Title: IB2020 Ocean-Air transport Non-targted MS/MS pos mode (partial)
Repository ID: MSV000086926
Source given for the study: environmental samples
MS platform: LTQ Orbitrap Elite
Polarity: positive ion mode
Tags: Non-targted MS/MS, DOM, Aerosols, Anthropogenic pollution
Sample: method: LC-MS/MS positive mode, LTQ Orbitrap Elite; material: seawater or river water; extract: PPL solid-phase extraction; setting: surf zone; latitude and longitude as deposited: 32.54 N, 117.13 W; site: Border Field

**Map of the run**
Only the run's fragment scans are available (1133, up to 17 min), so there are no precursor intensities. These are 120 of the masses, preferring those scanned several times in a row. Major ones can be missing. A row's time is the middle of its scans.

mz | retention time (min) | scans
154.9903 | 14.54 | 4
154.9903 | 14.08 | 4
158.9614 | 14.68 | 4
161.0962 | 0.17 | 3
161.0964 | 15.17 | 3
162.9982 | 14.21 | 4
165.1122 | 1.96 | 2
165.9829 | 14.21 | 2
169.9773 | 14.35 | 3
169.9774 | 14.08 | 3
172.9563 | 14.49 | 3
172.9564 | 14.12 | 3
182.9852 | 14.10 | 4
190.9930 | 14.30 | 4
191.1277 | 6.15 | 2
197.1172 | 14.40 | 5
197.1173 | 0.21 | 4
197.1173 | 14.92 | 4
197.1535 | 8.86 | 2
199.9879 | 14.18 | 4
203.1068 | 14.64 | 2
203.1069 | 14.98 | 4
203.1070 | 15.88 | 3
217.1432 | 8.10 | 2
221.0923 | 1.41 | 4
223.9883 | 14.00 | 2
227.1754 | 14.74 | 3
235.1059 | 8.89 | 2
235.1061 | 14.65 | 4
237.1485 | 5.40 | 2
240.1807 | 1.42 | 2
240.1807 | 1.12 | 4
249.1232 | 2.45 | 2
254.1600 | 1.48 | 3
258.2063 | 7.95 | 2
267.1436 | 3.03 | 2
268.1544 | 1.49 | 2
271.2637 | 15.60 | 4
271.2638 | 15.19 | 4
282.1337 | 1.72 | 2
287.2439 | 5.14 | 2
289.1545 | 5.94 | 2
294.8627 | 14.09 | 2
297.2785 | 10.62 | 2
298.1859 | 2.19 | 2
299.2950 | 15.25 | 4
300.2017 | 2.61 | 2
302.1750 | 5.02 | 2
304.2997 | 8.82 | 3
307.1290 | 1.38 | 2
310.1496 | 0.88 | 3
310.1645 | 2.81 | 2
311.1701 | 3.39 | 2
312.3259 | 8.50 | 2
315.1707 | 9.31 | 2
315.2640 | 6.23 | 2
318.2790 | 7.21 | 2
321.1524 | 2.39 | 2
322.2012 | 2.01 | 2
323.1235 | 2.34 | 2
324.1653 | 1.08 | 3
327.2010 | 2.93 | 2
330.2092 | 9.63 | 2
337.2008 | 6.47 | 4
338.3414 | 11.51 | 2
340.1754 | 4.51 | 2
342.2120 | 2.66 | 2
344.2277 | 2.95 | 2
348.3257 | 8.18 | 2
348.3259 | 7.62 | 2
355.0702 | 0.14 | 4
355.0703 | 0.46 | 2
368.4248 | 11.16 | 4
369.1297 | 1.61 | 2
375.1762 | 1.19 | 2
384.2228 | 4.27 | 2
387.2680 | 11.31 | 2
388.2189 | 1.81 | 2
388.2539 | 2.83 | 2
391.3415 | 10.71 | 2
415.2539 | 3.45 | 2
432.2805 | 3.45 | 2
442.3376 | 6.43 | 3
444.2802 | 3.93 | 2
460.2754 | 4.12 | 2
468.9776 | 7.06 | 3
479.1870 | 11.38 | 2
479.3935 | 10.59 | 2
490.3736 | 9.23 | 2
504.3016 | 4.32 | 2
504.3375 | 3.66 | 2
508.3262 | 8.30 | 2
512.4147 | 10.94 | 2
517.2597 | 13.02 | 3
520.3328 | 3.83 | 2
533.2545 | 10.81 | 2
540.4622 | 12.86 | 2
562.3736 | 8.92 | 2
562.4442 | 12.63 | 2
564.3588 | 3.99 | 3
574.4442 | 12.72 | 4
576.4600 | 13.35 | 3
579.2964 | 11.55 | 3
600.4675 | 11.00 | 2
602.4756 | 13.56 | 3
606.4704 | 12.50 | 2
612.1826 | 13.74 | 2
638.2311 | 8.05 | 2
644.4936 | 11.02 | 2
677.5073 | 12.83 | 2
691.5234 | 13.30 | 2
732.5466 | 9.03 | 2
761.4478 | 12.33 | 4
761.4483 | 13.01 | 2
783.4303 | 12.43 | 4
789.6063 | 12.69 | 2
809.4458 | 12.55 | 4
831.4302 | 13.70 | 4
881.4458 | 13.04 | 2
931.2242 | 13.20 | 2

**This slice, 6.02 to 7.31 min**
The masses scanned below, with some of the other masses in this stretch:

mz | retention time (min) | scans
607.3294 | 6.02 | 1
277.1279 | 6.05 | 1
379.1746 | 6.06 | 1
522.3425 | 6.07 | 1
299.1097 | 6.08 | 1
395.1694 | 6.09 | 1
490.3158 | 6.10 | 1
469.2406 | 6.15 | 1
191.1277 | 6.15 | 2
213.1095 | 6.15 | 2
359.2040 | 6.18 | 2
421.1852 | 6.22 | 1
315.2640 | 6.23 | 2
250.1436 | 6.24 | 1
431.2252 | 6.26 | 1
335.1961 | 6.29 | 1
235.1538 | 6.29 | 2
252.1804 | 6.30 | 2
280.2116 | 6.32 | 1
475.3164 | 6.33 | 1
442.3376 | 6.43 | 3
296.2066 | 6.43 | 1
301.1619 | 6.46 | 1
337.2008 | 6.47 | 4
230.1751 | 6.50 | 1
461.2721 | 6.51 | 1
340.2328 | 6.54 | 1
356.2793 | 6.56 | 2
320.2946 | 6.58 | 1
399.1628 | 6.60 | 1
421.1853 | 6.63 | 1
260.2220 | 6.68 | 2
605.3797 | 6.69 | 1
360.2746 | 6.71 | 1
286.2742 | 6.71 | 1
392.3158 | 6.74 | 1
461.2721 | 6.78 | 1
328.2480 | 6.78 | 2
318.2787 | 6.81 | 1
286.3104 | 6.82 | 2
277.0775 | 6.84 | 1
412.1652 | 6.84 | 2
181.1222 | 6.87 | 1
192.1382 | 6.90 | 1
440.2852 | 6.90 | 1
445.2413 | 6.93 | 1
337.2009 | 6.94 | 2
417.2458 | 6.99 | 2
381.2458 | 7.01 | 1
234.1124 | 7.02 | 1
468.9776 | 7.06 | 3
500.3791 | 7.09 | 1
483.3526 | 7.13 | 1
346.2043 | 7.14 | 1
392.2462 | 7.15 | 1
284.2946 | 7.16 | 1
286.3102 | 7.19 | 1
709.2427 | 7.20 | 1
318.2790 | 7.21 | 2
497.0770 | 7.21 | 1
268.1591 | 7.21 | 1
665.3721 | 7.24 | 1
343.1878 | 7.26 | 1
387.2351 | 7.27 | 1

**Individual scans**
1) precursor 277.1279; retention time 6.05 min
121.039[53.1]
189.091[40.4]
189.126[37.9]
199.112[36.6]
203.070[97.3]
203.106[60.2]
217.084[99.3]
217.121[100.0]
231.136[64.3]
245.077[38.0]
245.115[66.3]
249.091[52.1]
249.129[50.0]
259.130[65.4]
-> Tentative composition C12H21O7+. This scan alone may not settle the call.

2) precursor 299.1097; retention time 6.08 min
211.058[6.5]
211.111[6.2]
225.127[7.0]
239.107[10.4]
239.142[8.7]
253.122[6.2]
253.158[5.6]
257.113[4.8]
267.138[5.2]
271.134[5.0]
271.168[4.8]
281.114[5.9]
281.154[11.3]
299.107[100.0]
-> Likely calcium adduct ion: CaC12H23N2O2S+.

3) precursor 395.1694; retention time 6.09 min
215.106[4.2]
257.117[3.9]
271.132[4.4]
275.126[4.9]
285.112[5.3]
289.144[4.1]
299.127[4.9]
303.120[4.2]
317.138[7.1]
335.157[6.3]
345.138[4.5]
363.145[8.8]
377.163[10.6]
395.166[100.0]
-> C20H27O8+; most likely C20H26O8 as [M+H]+. No structure assigned.
Peak formulas, by exact mass: 215.106: C14H15O2+ | 257.117: C16H17O3+ | 271.132: C17H19O3+ | 285.112: C17H17O4+ | 299.127: C18H19O4+ | 317.138: C18H21O5+ | 395.166: C20H27O8+ (precursor)

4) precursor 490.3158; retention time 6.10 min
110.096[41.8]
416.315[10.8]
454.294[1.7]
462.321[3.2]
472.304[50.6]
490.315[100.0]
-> Composition C28H44NO6+; not identified further.
Peak formulas, by exact mass: 110.096: C7H12N+ | 416.315: C26H42NO3+ | 462.321: C27H44NO5+ | 472.304: C28H42NO5+ | 490.315: C28H44NO6+ (precursor)
Structure candidates for C28H43NO6 [M+H]+, most likely first: Borrelidin, CC1CC(C)CC(C)C(O)C(C#N)=CC=CCC(C2CCCC2C(=O)O)OC(=O)CC(O)C(C)C1: 0.14 | not listed: 0.86

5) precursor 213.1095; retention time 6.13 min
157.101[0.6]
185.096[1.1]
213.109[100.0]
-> Composition C9H18NaO4+; not identified further. Another ion of the same compound would help confirm this.

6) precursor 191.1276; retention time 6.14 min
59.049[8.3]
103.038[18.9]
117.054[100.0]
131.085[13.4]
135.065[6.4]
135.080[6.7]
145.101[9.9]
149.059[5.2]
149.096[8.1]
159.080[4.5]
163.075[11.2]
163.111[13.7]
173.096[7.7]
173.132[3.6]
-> Tentative composition C9H19O4+. May be an in-source fragment.
Peak formulas, by exact mass: 59.049: C3H7O+ | 103.038: C4H7O3+ | 117.054: C5H9O3+ | 135.065: C5H11O4+

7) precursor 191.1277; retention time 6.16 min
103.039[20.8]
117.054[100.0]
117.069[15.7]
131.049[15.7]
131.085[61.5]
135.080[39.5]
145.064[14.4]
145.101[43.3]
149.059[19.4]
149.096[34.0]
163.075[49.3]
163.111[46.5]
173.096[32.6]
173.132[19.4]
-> Composition C9H19O4+; not identified further. This scan alone may not settle the call.

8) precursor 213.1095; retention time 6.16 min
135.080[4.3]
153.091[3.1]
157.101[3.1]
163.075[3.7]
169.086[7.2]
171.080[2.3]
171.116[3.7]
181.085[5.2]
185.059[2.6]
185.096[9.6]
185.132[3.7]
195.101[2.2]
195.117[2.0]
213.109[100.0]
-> Composition C9H18NaO4+; not identified further. Another ion of the same compound would help confirm this.

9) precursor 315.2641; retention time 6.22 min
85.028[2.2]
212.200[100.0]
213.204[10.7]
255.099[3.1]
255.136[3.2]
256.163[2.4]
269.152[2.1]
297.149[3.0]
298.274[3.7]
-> [M+H]+ of C17H34N2O3, probably 2-[3-(decanoylamino)propyl-dimethylazaniumyl]acetate, CCCCCCCCCC(=O)NCCC[N+](C)(C)CC(=O)[O-].
Peak formulas, by exact mass: 212.200: C13H26NO+ from *CCCNC(=O)CCCCCCCCC
Structure candidates for C17H34N2O3 [M+H]+, most likely first: 2-[3-(decanoylamino)propyl-dimethylazaniumyl]acetate, CCCCCCCCCC(=O)NCCC[N+](C)(C)CC(=O)[O-]: 0.71 | not listed: 0.29

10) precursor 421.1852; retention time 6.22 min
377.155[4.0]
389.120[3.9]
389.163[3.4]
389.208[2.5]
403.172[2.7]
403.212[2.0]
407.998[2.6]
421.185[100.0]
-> Composition C22H29O8+; not identified further. This scan alone may not settle the call.

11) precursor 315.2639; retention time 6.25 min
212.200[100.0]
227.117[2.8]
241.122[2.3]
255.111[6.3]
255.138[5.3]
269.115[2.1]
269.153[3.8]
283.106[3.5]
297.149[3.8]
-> Tentative composition C17H35N2O3+.
Peak formulas, by exact mass: 212.200: C13H26NO+

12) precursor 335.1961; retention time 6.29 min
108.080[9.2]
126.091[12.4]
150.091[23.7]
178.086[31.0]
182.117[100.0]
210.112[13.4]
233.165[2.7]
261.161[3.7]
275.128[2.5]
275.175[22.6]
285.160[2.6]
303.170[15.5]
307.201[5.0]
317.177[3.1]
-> C18H27N2O4+; most likely C18H26N2O4 as [M+H]+. No structure assigned.
Peak formulas, by exact mass: 108.080: C7H10N+ | 126.091: C7H12NO+ | 150.091: C9H12NO+ | 178.086: C10H12NO2+ | 182.117: C10H16NO2+ | 210.112: C11H16NO3+ | 275.175: C16H23N2O2+ | 303.170: C17H23N2O3+ | 307.201: C17H27N2O3+

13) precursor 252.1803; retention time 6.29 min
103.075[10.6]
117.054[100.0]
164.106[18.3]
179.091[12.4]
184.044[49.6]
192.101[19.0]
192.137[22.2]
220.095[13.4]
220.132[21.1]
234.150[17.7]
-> Tentative composition C11H26NO5+.

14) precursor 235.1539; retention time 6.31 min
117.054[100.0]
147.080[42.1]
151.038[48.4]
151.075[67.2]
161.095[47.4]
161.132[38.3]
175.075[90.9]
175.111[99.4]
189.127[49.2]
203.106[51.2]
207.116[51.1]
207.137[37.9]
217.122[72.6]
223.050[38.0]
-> Composition C11H23O5+; not identified further. This scan alone may not settle the call.

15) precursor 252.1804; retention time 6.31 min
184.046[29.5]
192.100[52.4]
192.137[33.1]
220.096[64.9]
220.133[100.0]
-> Composition C11H26NO5+; not identified further. Another ion of the same compound would help confirm this.

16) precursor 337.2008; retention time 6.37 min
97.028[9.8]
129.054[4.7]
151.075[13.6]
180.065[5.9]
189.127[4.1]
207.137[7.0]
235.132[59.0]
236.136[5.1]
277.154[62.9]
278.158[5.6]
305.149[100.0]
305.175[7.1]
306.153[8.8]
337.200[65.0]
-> Composition C19H29O5+; not identified further. This scan alone may not settle the call.

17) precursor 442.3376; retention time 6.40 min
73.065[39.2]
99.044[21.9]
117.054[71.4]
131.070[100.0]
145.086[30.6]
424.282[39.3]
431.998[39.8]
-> [M+NH4]+ of C21H44O8; best candidate, uncertain: PPG (7), CC(O)COC(C)COC(C)COC(C)COC(C)COC(C)COC(C)CO. This scan alone may not settle the call.
Peak formulas, by exact mass: 73.065: C4H9O+ | 99.044: C5H7O2+ | 117.054: C5H9O3+ | 131.070: C6H11O3+ | 145.086: C7H13O3+
Structure candidates for C21H44O8 [M+NH4]+, most likely first: PPG (7), CC(O)COC(C)COC(C)COC(C)COC(C)COC(C)COC(C)CO: 0.60 | not listed: 0.40

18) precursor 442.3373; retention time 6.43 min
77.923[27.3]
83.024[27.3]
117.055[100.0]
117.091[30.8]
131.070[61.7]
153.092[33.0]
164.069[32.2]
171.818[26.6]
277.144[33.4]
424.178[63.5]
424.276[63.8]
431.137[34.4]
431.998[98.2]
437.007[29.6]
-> Composition C21H48NO8+; not identified further. This scan alone may not settle the call.

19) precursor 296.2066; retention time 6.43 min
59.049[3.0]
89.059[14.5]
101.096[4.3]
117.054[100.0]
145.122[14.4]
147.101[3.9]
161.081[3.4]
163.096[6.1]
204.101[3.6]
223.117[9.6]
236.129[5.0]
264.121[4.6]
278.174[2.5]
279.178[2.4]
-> [M+NH4]+ of C13H26O6; best candidate, uncertain: methyl 2-[2-[2-(2-butoxyethoxy)ethoxy]ethoxy]acetate, CCCCOCCOCCOCCOCC(=O)OC.
Peak formulas, by exact mass: 89.059: C4H9O2+ | 101.096: C6H13O+ | 117.054: C5H9O3+ | 145.122: C8H17O2+ | 163.096: C7H15O4+ | 223.117: C9H19O6+
Structure candidates for C13H26O6 [M+NH4]+, most likely first: methyl 2-[2-[2-(2-butoxyethoxy)ethoxy]ethoxy]acetate, CCCCOCCOCCOCCOCC(=O)OC: 0.64 | not listed: 0.36

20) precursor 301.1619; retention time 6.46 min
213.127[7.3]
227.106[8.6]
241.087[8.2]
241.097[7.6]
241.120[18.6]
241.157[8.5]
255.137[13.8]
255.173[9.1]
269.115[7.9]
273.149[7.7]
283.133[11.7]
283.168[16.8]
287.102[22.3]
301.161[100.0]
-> Comes out with scan 19, and the two masses fit one molecule, C13H26O6, as [M+NH4]+ there and [M+Na]+ here. That would make the ion C13H26NaO6+.

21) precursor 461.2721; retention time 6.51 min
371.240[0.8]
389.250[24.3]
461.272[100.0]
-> C21H42NaO9+; most likely C21H42O9 as [M+Na]+. No structure assigned. This scan alone may not settle the call.
Peak formulas, by exact mass: 389.250: C18H38NaO7+ | 461.272: C21H42NaO9+ (precursor)
Structure candidates for C21H42O9 [M+Na]+, most likely first: CCCCCCOCCOCCOCCOCCOCCOCCOCCC(=O)O: 0.42 | CC(O)COC(C)COC(C)COC(C)COC(C)COC(C)COCCC(=O)O: 0.06 | not listed: 0.52

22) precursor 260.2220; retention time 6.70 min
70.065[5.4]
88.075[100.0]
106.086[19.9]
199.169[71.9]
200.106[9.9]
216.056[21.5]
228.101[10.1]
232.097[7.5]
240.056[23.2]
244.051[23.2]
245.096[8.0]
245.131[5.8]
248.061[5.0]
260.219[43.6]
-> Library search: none. Ranked ion formulas (unconfirmed): C14H30NO3+, score 0.38. By mass alone: 106.086 C4H12NO2+, 88.075 C4H10NO+, 70.065 C4H8N+.

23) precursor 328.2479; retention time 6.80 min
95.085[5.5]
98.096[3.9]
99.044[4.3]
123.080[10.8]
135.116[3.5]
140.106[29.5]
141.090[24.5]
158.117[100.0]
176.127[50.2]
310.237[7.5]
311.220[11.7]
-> Level 3: C18H33NO4 | [M+H]+ | CC(C)CC1NC(=O)CCCCCCCC(C)OC(=O)CC1O or isomer.
Peak formulas, by exact mass: 123.080: C8H11O+ | 135.116: C10H15+ | 140.106: C8H14NO+ | 158.117: C8H16NO2+ | 176.127: C8H18NO3+ | 310.237: C18H32NO3+

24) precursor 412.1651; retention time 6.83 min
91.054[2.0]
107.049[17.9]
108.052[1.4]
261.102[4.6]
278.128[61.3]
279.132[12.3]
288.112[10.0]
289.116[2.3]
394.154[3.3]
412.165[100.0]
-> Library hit: Coelenteramide; C25H21N3O3; [M+H]+; OC(Cc1ccc(O)cc1)=Nc1ncc(-c2ccc(O)cc2)nc1Cc1ccccc1. Class: Benzene and substituted derivatives.
Peak formulas, by exact mass: 91.054: C7H7+ benzyl/tropylium | 107.049: C7H7O+ hydroxybenzyl | 261.102: C17H13N2O+ from *c1ncc(-c2ccc(O)cc2)nc1Cc1ccccc1 | 278.128: C17H16N3O+ | 288.112: C18H14N3O+ | 394.154: C25H20N3O2+ | 412.165: C25H22N3O3+ (precursor)

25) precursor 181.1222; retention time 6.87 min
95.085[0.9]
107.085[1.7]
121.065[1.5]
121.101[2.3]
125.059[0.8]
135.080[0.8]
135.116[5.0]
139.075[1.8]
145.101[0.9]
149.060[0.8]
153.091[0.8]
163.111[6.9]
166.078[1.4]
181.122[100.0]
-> C11H16O2, [M+H]+: Dihydroactinidiolide or an isomer (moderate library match). CC1(C)CCCC2(C)OC(=O)C=C12. Compound class: Organoheterocyclic compounds / Benzofurans.
Peak formulas, by exact mass: 95.085: C7H11+ | 107.085: C8H11+ | 121.101: C9H13+ | 125.059: C7H9O2+ | 135.116: C10H15+ | 139.075: C8H11O2+ | 145.101: C11H13+ | 163.111: C11H15O+ | 181.122: C11H17O2+ (precursor)

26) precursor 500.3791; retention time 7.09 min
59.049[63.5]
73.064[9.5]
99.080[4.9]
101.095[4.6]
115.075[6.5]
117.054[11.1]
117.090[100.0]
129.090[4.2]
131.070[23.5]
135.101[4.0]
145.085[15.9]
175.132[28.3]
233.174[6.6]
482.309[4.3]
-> [M+NH4]+ of C24H50O9, probably PPG (8), CC(O)COC(C)COC(C)COC(C)COC(C)COC(C)COC(C)COC(C)CO. Class: Organooxygen compounds.
Peak formulas, by exact mass: 59.049: C3H7O+ | 73.064: C4H9O+ | 99.080: C6H11O+ | 101.095: C6H13O+ | 115.075: C6H11O2+ | 117.054: C5H9O3+ | 117.090: C6H13O2+ | 129.090: C7H13O2+ | 131.070: C6H11O3+ | 135.101: C6H15O3+ | 145.085: C7H13O3+ | 175.132: C9H19O3+ | 233.174: C12H25O4+
Structure candidates for C24H50O9 [M+NH4]+, most likely first: PPG (8), CC(O)COC(C)COC(C)COC(C)COC(C)COC(C)COC(C)COC(C)CO: 0.75 | CC(O)COCC(C)OC(C)(C)OC(C)COCC(C)OC(C)(C)OC(C)COCC(C)O: 0.05 | not listed: 0.20

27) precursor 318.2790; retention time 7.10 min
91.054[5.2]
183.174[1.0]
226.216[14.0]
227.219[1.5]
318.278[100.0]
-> C21H36NO+; most likely C21H36NO as [M]+. No structure assigned. Class: Benzene and substituted derivatives.
Peak formulas, by exact mass: 91.054: C7H7+ | 183.174: C12H23O+ | 226.216: C14H28NO+ | 318.278: C21H36NO+ (precursor)
Structure candidates for C21H36NO [M]+, most likely first: CC(=O)CCCCCCCCCC[N+](C)(C)Cc1ccccc1 (in silico): 0.23 | not listed: 0.77

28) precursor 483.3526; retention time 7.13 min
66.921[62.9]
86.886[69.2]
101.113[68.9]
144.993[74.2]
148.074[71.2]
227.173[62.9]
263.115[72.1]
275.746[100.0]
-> Composition C24H51O9+; not identified further. This scan alone may not settle the call.

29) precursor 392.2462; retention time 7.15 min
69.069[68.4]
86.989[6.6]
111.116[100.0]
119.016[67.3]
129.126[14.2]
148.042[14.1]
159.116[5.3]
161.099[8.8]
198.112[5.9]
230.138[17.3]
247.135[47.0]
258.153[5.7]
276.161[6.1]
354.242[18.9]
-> Tentative composition C19H38NO5S+.
Peak formulas, by exact mass: 69.069: C5H9+ | 86.989: C3H3OS+ | 111.116: C8H15+ | 119.016: C4H7O2S+ | 129.126: C8H17O+ | 148.042: C5H10NO2S+ | 159.116: C12H15+ | 161.099: C8H17OS+ | 198.112: C10H16NO3+ | 230.138: C11H20NO4+ | 247.135: C12H23O3S+

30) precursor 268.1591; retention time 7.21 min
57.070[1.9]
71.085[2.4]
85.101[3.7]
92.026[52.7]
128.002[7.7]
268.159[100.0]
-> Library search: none. Ranked ion formulas (unconfirmed): C13H28Cl2N+, score 0.08. By mass alone: 85.101 C6H13+.

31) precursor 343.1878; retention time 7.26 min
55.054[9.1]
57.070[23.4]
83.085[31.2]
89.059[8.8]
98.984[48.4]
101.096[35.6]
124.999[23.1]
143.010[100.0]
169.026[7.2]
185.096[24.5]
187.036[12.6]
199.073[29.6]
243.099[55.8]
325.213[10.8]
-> Tentatively bis(2-butoxyethyl) 2-hydroxyethyl phosphate, CCCCOCCOP(=O)(OCCO)OCCOCCCC or a related isomer (C14H31O7P, [M+H]+). Class: Organic phosphoric acids and derivatives.
Peak formulas, by exact mass: 55.054: C4H7+ | 57.070: C4H9+ | 83.085: C6H11+ | 89.059: C4H9O2+ | 98.984: H4O4P+ | 101.096: C6H13O+ | 124.999: C2H6O4P+ | 143.010: C2H8O5P+ | 169.026: C4H10O5P+ | 185.096: C13H13O+ | 187.036: C4H12O6P+ | 199.073: C6H16O5P+ | 243.099: C8H20O6P+
Structure candidates for C14H31O7P [M+H]+, most likely first: bis(2-butoxyethyl) 2-hydroxyethyl phosphate, CCCCOCCOP(=O)(OCCO)OCCOCCCC: 0.39 | CCCCOCCOCCOP(=O)(O)OCCOCCCC (in silico): 0.04 | not listed: 0.57

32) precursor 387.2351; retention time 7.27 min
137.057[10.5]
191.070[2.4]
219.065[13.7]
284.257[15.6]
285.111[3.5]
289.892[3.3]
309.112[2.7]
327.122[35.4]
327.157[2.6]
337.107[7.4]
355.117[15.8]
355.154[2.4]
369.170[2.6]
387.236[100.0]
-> Composition C18H36NaO7+; not identified further. Another ion of the same compound would help confirm this.

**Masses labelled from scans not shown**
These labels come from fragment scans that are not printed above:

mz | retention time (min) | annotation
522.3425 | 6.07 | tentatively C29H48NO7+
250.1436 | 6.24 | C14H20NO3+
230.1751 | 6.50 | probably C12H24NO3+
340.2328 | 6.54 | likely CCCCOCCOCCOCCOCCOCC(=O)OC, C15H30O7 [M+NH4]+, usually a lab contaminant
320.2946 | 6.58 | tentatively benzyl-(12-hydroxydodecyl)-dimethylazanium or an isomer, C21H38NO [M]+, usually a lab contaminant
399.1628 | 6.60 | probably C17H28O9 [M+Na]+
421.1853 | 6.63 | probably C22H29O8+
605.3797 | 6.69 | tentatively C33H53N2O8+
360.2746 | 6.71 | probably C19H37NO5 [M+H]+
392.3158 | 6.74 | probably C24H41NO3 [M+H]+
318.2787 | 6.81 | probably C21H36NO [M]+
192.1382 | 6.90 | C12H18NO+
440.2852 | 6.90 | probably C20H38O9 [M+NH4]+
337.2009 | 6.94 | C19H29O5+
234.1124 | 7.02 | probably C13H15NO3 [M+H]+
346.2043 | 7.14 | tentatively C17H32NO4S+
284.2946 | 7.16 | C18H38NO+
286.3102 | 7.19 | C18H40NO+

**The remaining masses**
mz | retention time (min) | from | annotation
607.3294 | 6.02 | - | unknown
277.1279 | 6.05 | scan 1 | tentatively C12H21O7+
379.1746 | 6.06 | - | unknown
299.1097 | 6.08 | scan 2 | probably a calcium adduct ion
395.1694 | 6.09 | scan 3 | probably C20H26O8 [M+H]+
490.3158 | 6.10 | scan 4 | C28H44NO6+
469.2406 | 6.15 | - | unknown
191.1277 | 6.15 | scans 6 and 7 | tentatively C9H19O4+
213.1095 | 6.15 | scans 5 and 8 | probably C9H18NaO4+
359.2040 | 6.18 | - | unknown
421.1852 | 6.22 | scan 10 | probably C22H29O8+
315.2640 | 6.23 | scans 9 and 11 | likely 2-[3-(decanoylamino)propyl-dimethylazaniumyl]acetate, C17H34N2O3 [M+H]+, usually a lab contaminant
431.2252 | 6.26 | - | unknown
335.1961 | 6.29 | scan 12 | probably C18H26N2O4 [M+H]+
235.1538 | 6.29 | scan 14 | probably C11H23O5+
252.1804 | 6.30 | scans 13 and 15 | tentatively C11H26NO5+
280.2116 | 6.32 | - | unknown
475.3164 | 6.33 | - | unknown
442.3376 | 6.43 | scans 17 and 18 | tentatively PPG (7), C21H44O8 [M+NH4]+, usually a lab contaminant
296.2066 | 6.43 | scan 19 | tentatively methyl 2-[2-[2-(2-butoxyethoxy)ethoxy]ethoxy]acetate, C13H26O6 [M+NH4]+, usually a lab contaminant
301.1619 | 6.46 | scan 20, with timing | probably [M+Na]+ of the molecule that gives 296.2066 (C13H26O6), usually a lab contaminant
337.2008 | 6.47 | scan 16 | probably C19H29O5+
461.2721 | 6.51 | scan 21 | probably C21H42O9 [M+Na]+
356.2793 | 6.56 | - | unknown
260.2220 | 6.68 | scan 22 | unknown
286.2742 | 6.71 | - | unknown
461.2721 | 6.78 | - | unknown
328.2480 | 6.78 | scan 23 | tentatively CC(C)CC1NC(=O)CCCCCCCC(C)OC(=O)CC1O or an isomer, C18H33NO4 [M+H]+
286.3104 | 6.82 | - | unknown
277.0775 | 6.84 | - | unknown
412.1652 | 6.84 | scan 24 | putatively Coelenteramide, C25H21N3O3 [M+H]+
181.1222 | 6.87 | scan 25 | tentatively Dihydroactinidiolide or an isomer, C11H16O2 [M+H]+
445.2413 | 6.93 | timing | probably [M+Na]+ of the molecule that gives 440.2852 (C20H38O9)
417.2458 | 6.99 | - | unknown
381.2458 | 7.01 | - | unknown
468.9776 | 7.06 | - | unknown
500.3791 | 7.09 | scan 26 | likely PPG (8), C24H50O9 [M+NH4]+, usually a lab contaminant
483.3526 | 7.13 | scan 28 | probably C24H51O9+
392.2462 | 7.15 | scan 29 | tentatively C19H38NO5S+
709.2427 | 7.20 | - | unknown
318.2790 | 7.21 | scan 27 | probably C21H36NO [M]+
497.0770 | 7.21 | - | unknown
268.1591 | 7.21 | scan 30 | unknown
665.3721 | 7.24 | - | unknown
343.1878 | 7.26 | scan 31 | tentatively bis(2-butoxyethyl) 2-hydroxyethyl phosphate or an isomer, C14H31O7P [M+H]+, usually a lab contaminant
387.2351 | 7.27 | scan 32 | probably C18H36NaO7+

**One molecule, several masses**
- At 6.43 min, 2 masses probably come from one molecule, tentatively methyl 2-[2-[2-(2-butoxyethoxy)ethoxy]ethoxy]acetate (C13H26O6), usually a lab contaminant: 296.2066 [M+NH4]+ and 301.1619 [M+Na]+.
- At 6.90 min, 2 masses probably come from one molecule, C20H38O9: 440.2852 [M+NH4]+ and 445.2413 [M+Na]+.